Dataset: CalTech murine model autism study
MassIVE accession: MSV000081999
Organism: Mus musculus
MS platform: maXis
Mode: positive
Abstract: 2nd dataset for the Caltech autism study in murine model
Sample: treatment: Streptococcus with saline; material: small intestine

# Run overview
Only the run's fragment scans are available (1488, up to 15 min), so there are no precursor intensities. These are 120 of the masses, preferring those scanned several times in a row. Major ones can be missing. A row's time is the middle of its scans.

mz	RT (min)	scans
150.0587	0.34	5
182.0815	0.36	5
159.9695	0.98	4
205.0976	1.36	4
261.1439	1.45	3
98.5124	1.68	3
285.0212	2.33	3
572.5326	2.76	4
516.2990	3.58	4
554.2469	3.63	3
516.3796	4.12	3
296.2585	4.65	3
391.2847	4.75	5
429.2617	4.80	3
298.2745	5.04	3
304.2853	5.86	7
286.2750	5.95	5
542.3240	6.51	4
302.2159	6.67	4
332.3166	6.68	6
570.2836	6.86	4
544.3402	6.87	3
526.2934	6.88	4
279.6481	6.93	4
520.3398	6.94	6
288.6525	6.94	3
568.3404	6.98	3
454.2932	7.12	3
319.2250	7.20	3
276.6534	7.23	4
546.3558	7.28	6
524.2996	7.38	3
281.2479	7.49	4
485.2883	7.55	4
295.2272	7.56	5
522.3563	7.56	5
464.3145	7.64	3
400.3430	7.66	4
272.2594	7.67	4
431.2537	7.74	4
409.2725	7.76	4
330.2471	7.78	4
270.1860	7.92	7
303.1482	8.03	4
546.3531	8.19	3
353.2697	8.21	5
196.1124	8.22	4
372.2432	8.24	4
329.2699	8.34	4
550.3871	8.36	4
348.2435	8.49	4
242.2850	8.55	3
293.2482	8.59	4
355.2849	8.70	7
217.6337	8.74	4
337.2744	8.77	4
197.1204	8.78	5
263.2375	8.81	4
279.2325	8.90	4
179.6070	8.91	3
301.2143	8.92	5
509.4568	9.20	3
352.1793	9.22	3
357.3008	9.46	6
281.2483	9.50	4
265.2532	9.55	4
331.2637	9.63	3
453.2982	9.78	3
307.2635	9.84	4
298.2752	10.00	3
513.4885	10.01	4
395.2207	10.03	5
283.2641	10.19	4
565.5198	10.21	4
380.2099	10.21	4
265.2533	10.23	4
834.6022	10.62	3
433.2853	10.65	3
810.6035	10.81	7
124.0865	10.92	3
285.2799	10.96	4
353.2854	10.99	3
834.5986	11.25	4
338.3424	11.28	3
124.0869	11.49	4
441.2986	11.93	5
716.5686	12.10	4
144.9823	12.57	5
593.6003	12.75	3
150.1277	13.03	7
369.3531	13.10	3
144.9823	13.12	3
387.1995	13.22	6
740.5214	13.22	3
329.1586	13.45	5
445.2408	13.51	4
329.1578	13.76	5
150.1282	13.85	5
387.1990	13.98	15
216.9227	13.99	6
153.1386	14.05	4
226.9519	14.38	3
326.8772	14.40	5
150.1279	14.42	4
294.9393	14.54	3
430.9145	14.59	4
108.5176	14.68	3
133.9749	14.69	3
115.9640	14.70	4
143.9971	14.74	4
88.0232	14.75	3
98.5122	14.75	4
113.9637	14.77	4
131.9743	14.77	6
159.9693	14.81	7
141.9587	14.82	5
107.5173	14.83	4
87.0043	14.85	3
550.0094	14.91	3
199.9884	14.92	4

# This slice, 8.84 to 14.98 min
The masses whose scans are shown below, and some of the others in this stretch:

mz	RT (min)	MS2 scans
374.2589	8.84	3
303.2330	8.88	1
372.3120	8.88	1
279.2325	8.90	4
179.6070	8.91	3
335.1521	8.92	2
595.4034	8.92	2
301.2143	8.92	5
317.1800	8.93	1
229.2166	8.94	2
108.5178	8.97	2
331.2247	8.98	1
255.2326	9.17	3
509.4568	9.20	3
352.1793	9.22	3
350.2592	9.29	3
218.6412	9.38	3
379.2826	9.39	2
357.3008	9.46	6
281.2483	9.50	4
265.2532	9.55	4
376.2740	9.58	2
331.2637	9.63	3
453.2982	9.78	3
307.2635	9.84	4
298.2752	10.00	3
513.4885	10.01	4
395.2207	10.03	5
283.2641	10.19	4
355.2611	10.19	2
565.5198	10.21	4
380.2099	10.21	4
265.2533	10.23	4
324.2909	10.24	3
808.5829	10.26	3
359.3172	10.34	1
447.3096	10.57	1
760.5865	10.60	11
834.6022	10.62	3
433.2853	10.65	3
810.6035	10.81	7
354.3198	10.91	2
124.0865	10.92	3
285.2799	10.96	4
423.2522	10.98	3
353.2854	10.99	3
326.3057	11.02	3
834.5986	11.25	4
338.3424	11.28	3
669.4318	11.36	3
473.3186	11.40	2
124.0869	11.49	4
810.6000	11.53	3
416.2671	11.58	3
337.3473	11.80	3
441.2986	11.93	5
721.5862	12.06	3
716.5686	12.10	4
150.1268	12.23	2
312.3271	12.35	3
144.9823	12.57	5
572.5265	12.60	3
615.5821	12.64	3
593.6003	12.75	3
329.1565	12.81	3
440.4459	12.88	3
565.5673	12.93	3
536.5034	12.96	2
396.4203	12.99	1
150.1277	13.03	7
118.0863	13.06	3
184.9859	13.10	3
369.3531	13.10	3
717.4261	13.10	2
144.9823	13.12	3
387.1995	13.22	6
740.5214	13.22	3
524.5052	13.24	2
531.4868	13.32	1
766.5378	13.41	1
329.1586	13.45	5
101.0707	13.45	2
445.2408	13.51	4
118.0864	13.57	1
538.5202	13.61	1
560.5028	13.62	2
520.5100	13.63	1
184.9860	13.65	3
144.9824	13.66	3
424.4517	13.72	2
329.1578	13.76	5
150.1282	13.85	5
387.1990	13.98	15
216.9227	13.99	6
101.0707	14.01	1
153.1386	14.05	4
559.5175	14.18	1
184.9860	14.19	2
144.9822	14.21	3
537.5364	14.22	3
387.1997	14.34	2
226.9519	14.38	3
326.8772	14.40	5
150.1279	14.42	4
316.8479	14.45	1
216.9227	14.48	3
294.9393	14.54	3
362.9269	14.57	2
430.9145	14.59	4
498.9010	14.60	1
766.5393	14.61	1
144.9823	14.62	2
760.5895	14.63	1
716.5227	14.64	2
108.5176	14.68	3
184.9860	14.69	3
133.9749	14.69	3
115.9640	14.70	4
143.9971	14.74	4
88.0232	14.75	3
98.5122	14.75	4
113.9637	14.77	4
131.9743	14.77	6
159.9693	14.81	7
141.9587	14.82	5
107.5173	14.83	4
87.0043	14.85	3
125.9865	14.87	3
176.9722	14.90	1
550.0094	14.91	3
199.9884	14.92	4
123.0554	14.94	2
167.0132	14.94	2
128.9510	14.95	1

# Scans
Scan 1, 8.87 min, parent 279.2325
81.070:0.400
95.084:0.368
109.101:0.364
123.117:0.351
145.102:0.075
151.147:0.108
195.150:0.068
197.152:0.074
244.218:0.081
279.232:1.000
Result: Ion formula C18H31O2+; adduct and structure open. This scan alone may not settle the call. Estimated probability 0.98.
Fragment ions:
m/z 81.070 C6H9+
m/z 109.101 C8H13+
m/z 123.117 C9H15+
m/z 145.102 C11H13+
m/z 151.147 C11H19+
m/z 244.218 C18H28+•
m/z 279.232 C18H31O2+ precursor

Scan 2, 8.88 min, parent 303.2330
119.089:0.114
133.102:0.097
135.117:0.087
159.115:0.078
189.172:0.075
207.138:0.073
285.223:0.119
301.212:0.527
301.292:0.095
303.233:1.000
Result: Ion formula probably C20H31O2+.

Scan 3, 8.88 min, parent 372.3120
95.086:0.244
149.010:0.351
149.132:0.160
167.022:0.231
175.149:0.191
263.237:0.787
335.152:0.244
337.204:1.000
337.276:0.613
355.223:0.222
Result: Ion formula probably C21H42NO4+. Much of the strong signal is not assigned to this ion.

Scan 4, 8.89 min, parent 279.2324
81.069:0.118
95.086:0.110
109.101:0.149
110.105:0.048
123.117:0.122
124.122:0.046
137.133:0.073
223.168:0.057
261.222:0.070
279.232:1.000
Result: Tentatively the lipid FA 18:3 (C18H30O2, [M+H]+). Estimated probability 0.56.
Fragment ions:
m/z 81.069 C6H9+
m/z 95.086 C7H11+
m/z 109.101 C8H13+
m/z 123.117 C9H15+
m/z 137.133 C10H17+
m/z 261.222 C18H29O+ (H2O lost)
m/z 279.232 C18H31O2+ precursor

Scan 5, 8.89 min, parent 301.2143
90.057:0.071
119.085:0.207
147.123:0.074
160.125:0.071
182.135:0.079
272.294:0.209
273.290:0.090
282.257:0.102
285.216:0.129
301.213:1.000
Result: Appears at about the same time as scan 4, and the two masses fit one molecule, C18H30O2, as [M+H]+ there and [M+Na]+ here. So this ion is probably C18H30NaO2+.

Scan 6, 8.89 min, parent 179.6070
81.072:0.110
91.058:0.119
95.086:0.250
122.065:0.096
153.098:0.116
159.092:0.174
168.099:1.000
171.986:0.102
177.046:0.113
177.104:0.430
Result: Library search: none. No formula scored well.

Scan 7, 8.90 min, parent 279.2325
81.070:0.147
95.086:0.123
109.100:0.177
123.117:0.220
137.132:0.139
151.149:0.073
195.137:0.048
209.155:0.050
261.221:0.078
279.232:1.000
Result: Ion formula C18H31O2+; adduct and structure open. This scan alone may not settle the call. Estimated probability 0.98.
Fragment ions:
m/z 81.070 C6H9+
m/z 95.086 C7H11+
m/z 109.100 C8H13+
m/z 123.117 C9H15+
m/z 137.132 C10H17+
m/z 151.149 C11H19+
m/z 261.221 C18H29O+ (H2O lost)
m/z 279.232 C18H31O2+ precursor

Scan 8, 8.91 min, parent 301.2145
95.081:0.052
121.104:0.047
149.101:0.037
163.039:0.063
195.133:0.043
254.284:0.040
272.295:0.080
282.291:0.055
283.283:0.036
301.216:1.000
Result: Appears at about the same time as scan 4, and the two masses fit one molecule, C18H30O2, as [M+H]+ there and [M+Na]+ here. The ion is then C18H30NaO2+.

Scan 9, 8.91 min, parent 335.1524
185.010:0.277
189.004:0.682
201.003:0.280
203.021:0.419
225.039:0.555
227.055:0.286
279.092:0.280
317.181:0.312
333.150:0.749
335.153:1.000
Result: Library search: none. No formula scored well.

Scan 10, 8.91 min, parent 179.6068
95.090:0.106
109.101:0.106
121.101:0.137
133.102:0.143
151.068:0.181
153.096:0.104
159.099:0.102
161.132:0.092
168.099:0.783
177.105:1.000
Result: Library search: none. No formula scored well.

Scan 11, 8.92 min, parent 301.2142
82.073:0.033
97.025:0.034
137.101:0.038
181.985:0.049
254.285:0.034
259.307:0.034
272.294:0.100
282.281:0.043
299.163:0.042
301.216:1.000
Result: Comes out with scan 4, and together they fit one molecule, C18H30O2, as [M+H]+ there and [M+Na]+ here. The ion is then C18H30NaO2+.

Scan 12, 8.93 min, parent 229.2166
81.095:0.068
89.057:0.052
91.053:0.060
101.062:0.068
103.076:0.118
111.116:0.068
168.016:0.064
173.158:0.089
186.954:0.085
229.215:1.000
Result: C14H29O2+; most likely C14H28O2 as [M+H]+. No structure assigned.

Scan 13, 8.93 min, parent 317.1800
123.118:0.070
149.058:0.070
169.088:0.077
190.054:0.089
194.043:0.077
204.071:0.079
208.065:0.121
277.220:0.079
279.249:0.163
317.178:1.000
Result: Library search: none. No formula scored well.

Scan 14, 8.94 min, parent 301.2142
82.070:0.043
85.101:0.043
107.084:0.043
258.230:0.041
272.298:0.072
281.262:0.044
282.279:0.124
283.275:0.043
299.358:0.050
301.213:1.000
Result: Comes out with scan 4, and together they fit one molecule, C18H30O2, as [M+H]+ there and [M+Na]+ here. That would make the ion C18H30NaO2+.

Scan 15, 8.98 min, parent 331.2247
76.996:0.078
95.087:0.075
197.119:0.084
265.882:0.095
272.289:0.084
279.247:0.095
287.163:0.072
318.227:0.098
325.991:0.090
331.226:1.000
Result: Ion formula probably C19H32NaO3+. Another ion of the same compound would help confirm this.

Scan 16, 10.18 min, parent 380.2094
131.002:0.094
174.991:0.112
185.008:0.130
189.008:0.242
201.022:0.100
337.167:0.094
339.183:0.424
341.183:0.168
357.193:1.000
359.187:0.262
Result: Likely metal adduct ion. Estimated probability 0.67.

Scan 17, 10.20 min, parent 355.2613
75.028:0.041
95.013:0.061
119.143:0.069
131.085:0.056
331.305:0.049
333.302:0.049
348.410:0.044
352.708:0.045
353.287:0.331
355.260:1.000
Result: Ion formula probably C22H36NaO2+. Another ion of the same compound would help confirm this.

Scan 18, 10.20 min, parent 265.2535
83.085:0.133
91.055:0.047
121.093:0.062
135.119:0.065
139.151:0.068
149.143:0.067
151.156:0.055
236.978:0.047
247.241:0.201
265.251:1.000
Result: C18H33O+; most likely C18H34O2 as [M+H-H2O]+. No structure assigned.

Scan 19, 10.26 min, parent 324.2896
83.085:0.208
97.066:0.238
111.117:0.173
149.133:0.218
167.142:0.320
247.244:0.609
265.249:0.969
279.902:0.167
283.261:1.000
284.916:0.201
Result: Ion formula C20H38NO2+; adduct and structure open. This scan alone may not settle the call.

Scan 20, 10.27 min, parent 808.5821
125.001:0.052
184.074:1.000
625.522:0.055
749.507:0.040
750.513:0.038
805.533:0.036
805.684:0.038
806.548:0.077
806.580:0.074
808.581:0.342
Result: Ion formula probably C44H84NNaO8P+. Estimated probability 0.58. Class: Glycerophospholipids.
Fragment ions:
m/z 625.522 C41H69O4+
m/z 808.581 C44H84NNaO8P+ precursor

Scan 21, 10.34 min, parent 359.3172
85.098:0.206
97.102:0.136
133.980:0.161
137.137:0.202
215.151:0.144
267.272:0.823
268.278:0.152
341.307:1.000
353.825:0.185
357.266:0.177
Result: Ion formula probably C21H43O4+. Much of the strong signal is not assigned to this ion.

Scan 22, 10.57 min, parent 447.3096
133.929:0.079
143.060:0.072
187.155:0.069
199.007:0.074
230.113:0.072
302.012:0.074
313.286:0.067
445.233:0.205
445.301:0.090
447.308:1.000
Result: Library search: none. No formula scored well. By mass alone: 143.060 C9H7N2+.

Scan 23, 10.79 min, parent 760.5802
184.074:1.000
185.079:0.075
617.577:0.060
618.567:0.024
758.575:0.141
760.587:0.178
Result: Tentatively the lipid PC 34:2 (C42H80NO8P, [M+H]+). The selected precursor is its M+2 isotope peak. Estimated probability 0.55.

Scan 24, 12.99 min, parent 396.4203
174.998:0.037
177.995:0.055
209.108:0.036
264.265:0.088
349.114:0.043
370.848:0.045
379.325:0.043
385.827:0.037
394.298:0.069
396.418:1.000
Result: Ion formula probably C26H54NO+. This scan alone may not settle the call.

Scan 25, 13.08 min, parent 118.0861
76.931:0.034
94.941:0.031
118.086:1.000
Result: Ion formula probably C5H12NO2+. This scan alone may not settle the call.

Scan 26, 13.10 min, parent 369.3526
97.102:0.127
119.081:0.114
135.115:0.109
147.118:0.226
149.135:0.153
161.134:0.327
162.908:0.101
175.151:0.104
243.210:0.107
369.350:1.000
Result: Ion formula probably C27H45+.

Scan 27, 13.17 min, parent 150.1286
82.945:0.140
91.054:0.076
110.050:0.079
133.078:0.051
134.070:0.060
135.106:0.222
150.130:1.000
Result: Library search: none. No formula scored well. Losses from the precursor: C3H9N to 91.054. By mass alone: 91.054 C7H7+. Commonly read as 91.054 (benzyl or tropylium), though other structures fit.

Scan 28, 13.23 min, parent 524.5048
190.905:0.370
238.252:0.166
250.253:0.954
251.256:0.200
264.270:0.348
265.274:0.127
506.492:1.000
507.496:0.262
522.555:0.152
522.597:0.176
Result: C33H66NO3+; most likely C33H65NO3 as [M+H]+. No structure assigned. This scan alone may not settle the call. Estimated probability 0.87.
Fragment ions:
m/z 238.252 C16H32N+
m/z 250.253 C17H32N+
m/z 264.270 C18H34N+
m/z 506.492 C33H64NO2+ (H2O lost)

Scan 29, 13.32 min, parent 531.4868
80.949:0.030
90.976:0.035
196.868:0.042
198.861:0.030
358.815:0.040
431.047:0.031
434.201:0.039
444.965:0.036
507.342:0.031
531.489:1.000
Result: Ion formula C32H64N2NaO2+; adduct and structure open. Another ion of the same compound would help confirm this.

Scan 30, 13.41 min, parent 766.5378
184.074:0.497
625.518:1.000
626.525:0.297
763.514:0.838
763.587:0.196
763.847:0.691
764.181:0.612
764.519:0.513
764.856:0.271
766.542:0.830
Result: Ion formula probably C43H77NO8P+.

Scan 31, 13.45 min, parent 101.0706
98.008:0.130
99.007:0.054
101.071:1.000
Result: Ion formula probably C4H9N2O+. This scan alone may not settle the call.

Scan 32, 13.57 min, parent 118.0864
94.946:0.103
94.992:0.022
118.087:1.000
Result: Ion formula probably C5H12NO2+. This scan alone may not settle the call.

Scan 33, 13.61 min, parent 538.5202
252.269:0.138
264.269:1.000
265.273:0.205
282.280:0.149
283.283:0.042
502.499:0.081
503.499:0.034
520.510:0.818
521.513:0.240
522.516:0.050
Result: [M+H]+ of Cer 18:1;O2/16:0, C34H67NO3 (rule-based lipid annotation).
Fragment ions:
m/z 252.269 C17H34N+
m/z 264.269 C18H34N+
m/z 282.280 C18H36NO+
m/z 502.499 C34H64NO+ (2 H2O lost)
m/z 520.510 C34H66NO2+ (H2O lost)

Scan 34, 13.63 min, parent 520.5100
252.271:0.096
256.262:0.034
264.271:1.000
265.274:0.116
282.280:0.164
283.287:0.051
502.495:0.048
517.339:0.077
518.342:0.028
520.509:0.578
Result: Elutes with scan 33, and the two masses fit one molecule, C34H67NO3, as [M+H]+ there and [M+H-H2O]+ here. So this ion is probably C34H66NO2+.

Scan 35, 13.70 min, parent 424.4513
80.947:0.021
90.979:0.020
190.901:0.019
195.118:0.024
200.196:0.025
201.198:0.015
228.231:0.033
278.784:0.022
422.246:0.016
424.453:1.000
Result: Ion formula probably C28H58NO+.

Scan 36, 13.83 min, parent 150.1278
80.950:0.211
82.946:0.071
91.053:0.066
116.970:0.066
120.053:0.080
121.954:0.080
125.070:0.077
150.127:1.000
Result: Ion formula probably C10H16N+.

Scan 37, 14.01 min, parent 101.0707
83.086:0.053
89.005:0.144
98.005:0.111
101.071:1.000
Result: Ion formula probably C4H9N2O+. This scan alone may not settle the call.

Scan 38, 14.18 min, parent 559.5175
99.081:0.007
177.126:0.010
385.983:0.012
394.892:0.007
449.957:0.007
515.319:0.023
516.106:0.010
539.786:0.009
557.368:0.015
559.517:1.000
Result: Ion formula C34H68N2NaO2+; adduct and structure open. Another ion of the same compound would help confirm this.

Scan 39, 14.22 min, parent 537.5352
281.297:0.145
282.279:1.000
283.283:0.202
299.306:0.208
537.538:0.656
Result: [M+H]+ of C34H68N2O2; a weak lead is N-[2-(hexadecanoylamino)ethyl]hexadecanamide, CCCCCCCCCCCCCCCC(=O)NCCNC(=O)CCCCCCCCCCCCCCC or something close to it. Estimated probability 0.51.
Possible structures for C34H68N2O2 [M+H]+ (probability):
N-[2-(hexadecanoylamino)ethyl]hexadecanamide, CCCCCCCCCCCCCCCC(=O)NCCNC(=O)CCCCCCCCCCCCCCC, p=40%
something else, p=60%
Fragment ions:
m/z 282.279 C18H36NO+
m/z 299.306 C18H39N2O+
m/z 537.538 C34H69N2O2+ precursor

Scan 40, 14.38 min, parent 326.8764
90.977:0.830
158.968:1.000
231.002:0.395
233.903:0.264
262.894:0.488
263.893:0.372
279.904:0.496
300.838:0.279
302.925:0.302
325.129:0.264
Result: Likely inorganic or metal-containing ion. Estimated probability 0.65.

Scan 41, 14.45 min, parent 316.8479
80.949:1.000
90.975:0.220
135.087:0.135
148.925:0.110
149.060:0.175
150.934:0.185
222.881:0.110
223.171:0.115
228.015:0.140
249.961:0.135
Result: Likely inorganic or metal-containing ion. Estimated probability 0.65.

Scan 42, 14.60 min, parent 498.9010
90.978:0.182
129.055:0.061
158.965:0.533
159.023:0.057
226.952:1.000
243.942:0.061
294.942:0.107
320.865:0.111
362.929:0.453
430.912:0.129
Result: Likely salt cluster ion. Estimated probability 0.80.

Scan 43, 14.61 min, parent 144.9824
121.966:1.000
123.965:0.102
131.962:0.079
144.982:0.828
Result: Likely inorganic or metal-containing ion. Estimated probability 0.80.

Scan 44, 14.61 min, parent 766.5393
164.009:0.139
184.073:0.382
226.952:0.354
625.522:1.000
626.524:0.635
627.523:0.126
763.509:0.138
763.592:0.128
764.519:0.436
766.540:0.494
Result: Ion formula C43H77NO8P+; adduct and structure open.

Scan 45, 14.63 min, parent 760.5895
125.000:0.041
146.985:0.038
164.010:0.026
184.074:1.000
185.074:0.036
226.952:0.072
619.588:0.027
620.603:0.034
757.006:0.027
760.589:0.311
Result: C42H83NO8P+; most likely C42H82NO8P as [M+H]+. No structure assigned. Estimated probability 0.85. Class: Glycerophospholipids. This scan alone may not settle the call.
Fragment ions:
m/z 125.000 C2H6O4P+
m/z 184.074 C5H15NO4P+
m/z 760.589 C42H83NO8P+ precursor

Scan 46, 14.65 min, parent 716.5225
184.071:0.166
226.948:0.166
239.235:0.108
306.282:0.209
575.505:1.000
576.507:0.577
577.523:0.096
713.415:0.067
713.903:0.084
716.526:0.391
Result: Ion formula C39H75NO8P+; adduct and structure open.

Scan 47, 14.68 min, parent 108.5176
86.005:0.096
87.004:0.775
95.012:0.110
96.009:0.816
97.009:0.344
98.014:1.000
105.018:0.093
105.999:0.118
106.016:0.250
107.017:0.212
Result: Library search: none. No formula scored well.

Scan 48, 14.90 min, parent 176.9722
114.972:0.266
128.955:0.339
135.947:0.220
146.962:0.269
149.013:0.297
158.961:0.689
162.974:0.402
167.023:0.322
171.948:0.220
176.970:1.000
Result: Likely inorganic or metal-containing ion. Estimated probability 0.65.

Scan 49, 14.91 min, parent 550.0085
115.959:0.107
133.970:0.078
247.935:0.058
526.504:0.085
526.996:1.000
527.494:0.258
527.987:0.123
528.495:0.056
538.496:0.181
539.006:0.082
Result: Likely inorganic or metal-containing ion. This scan alone may not settle the call. Estimated probability 0.76.

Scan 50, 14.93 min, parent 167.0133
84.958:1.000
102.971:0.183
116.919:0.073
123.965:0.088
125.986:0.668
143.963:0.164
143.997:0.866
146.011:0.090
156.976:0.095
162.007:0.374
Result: Likely inorganic or metal-containing ion. Estimated probability 0.80.

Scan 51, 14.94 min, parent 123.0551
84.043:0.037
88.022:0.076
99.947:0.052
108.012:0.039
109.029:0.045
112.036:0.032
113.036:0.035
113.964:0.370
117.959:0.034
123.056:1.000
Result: Ion formula probably C6H7N2O+. This scan alone may not settle the call.

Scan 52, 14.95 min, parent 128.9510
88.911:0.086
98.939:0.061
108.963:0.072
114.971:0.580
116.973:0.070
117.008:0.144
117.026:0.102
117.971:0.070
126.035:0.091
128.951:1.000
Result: Likely inorganic or metal-containing ion. Estimated probability 0.65.

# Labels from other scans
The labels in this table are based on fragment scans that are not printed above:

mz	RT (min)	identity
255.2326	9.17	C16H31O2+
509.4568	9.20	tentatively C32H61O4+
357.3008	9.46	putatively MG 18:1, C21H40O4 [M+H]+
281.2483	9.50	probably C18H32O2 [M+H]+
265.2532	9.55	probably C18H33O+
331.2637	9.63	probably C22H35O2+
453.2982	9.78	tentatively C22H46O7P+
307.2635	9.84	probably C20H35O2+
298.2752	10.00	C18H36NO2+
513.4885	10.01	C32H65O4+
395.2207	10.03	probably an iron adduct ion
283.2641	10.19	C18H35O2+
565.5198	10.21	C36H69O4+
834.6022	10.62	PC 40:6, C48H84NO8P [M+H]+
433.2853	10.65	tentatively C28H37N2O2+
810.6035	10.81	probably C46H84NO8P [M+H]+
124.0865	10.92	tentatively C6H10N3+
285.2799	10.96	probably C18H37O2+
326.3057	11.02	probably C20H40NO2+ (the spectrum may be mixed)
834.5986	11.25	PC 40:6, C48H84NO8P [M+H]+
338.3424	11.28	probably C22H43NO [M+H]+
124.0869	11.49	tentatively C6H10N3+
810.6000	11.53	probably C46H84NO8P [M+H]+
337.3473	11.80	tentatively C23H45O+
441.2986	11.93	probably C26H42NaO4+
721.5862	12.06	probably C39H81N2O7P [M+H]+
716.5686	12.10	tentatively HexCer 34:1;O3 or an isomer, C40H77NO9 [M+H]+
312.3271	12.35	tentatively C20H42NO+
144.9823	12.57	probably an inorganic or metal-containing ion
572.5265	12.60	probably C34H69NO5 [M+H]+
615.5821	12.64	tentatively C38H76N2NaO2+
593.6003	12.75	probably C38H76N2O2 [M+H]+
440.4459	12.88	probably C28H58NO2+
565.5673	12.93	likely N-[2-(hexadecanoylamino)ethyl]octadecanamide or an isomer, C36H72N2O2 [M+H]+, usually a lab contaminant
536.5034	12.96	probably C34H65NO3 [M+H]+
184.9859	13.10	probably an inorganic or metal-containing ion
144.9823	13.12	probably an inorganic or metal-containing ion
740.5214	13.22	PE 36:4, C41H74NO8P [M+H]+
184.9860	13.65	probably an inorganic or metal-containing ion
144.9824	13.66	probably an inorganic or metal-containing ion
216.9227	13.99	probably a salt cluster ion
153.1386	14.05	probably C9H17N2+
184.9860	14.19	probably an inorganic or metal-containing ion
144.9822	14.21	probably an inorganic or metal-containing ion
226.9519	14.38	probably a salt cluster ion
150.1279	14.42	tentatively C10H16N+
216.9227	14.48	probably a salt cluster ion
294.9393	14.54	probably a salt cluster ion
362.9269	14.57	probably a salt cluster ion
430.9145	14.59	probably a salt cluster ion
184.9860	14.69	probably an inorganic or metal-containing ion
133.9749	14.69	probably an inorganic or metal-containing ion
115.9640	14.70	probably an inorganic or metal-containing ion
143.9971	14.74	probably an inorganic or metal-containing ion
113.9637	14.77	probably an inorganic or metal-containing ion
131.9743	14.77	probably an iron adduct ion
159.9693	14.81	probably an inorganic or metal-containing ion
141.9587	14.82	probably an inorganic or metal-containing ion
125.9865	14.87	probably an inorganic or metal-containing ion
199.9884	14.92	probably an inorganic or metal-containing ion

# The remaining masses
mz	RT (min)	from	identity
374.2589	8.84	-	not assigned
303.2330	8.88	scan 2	tentatively C20H31O2+
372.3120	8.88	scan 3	tentatively C21H42NO4+ (the spectrum may be mixed)
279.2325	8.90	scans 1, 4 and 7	tentatively FA 18:3, C18H30O2 [M+H]+
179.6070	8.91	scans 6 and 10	not assigned
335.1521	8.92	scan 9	not assigned
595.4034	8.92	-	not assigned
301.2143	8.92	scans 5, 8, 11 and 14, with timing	probably [M+Na]+ of the molecule that gives 279.2325 (tentatively FA 18:3)
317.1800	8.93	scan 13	not assigned
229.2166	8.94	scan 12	probably C14H28O2 [M+H]+
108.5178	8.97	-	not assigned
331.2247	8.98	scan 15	tentatively C19H32NaO3+
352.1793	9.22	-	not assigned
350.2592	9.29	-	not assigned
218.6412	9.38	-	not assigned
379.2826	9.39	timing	probably [M+Na]+ of the molecule that gives 357.3008 (putatively MG 18:1)
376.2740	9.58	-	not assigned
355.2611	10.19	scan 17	tentatively C22H36NaO2+
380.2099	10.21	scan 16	probably a metal adduct ion
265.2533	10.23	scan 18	probably C18H34O2 [M+H-H2O]+
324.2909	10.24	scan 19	probably C20H38NO2+
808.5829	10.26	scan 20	tentatively C44H84NNaO8P+
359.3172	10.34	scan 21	tentatively C21H43O4+ (the spectrum may be mixed)
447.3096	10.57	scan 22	not assigned
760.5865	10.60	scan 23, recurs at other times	perhaps an isotope peak of C42H81NO8P+ (perhaps background, or a peak's tail)
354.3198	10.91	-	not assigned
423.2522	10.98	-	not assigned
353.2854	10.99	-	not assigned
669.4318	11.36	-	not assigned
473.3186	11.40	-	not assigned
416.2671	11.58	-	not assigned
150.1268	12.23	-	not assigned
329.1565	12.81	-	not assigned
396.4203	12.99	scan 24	tentatively C26H54NO+
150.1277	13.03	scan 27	not assigned
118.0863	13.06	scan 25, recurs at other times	tentatively C5H12NO2+ (perhaps background, or a peak's tail)
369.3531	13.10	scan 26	tentatively C27H45+
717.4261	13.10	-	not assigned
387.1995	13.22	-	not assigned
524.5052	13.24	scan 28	probably C33H65NO3 [M+H]+
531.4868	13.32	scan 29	probably C32H64N2NaO2+
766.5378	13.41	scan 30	tentatively C43H77NO8P+
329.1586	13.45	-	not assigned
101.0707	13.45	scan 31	tentatively C4H9N2O+
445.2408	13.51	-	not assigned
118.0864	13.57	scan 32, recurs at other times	tentatively C5H12NO2+ (perhaps background, or a peak's tail)
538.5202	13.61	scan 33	Cer 18:1;O2/16:0, C34H67NO3 [M+H]+
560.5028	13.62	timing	probably [M+Na]+ of the molecule that gives 538.5202 (Cer 18:1;O2/16:0)
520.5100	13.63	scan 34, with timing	probably [M+H-H2O]+ of the molecule that gives 538.5202 (Cer 18:1;O2/16:0)
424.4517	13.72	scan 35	tentatively C28H58NO+
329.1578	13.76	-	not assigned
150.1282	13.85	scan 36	tentatively C10H16N+
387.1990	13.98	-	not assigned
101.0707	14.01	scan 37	tentatively C4H9N2O+
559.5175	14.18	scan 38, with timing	probably [M+Na]+ of the molecule that gives 537.5364 (tentatively N-[2-(hexadecanoylamino)ethyl]hexadecanamide or an isomer), usually a lab contaminant
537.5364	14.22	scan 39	tentatively N-[2-(hexadecanoylamino)ethyl]hexadecanamide or an isomer, C34H68N2O2 [M+H]+, usually a lab contaminant
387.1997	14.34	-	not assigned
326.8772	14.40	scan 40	probably an inorganic or metal-containing ion
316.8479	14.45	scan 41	probably an inorganic or metal-containing ion
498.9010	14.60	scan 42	probably a salt cluster ion
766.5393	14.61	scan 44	probably C43H77NO8P+
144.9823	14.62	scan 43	probably an inorganic or metal-containing ion
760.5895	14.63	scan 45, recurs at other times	probably C42H82NO8P [M+H]+ (perhaps background, or a peak's tail)
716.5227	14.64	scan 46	probably C39H75NO8P+
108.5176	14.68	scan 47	not assigned
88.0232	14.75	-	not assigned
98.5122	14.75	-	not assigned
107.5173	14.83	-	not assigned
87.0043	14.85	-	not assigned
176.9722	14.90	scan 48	probably an inorganic or metal-containing ion
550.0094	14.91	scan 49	probably an inorganic or metal-containing ion
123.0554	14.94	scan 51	tentatively C6H7N2O+
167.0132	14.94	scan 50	probably an inorganic or metal-containing ion
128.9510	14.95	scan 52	probably an inorganic or metal-containing ion

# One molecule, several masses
- At 8.90 min, 2 masses probably come from one molecule, tentatively FA 18:3 (C18H30O2): 279.2325 [M+H]+ and 301.2143 [M+Na]+.
- At 9.46 min, 2 masses probably come from one molecule, putatively MG 18:1 (C21H40O4): 357.3008 [M+H]+ and 379.2826 [M+Na]+.
- At 13.61 min, 3 masses probably come from one molecule, Cer 18:1;O2/16:0 (C34H67NO3): 538.5202 [M+H]+, 560.5028 [M+Na]+ and 520.5100 [M+H-H2O]+.
- At 14.22 min, 2 masses probably come from one molecule, tentatively N-[2-(hexadecanoylamino)ethyl]hexadecanamide or an isomer (C34H68N2O2), usually a lab contaminant: 537.5364 [M+H]+ and 559.5175 [M+Na]+.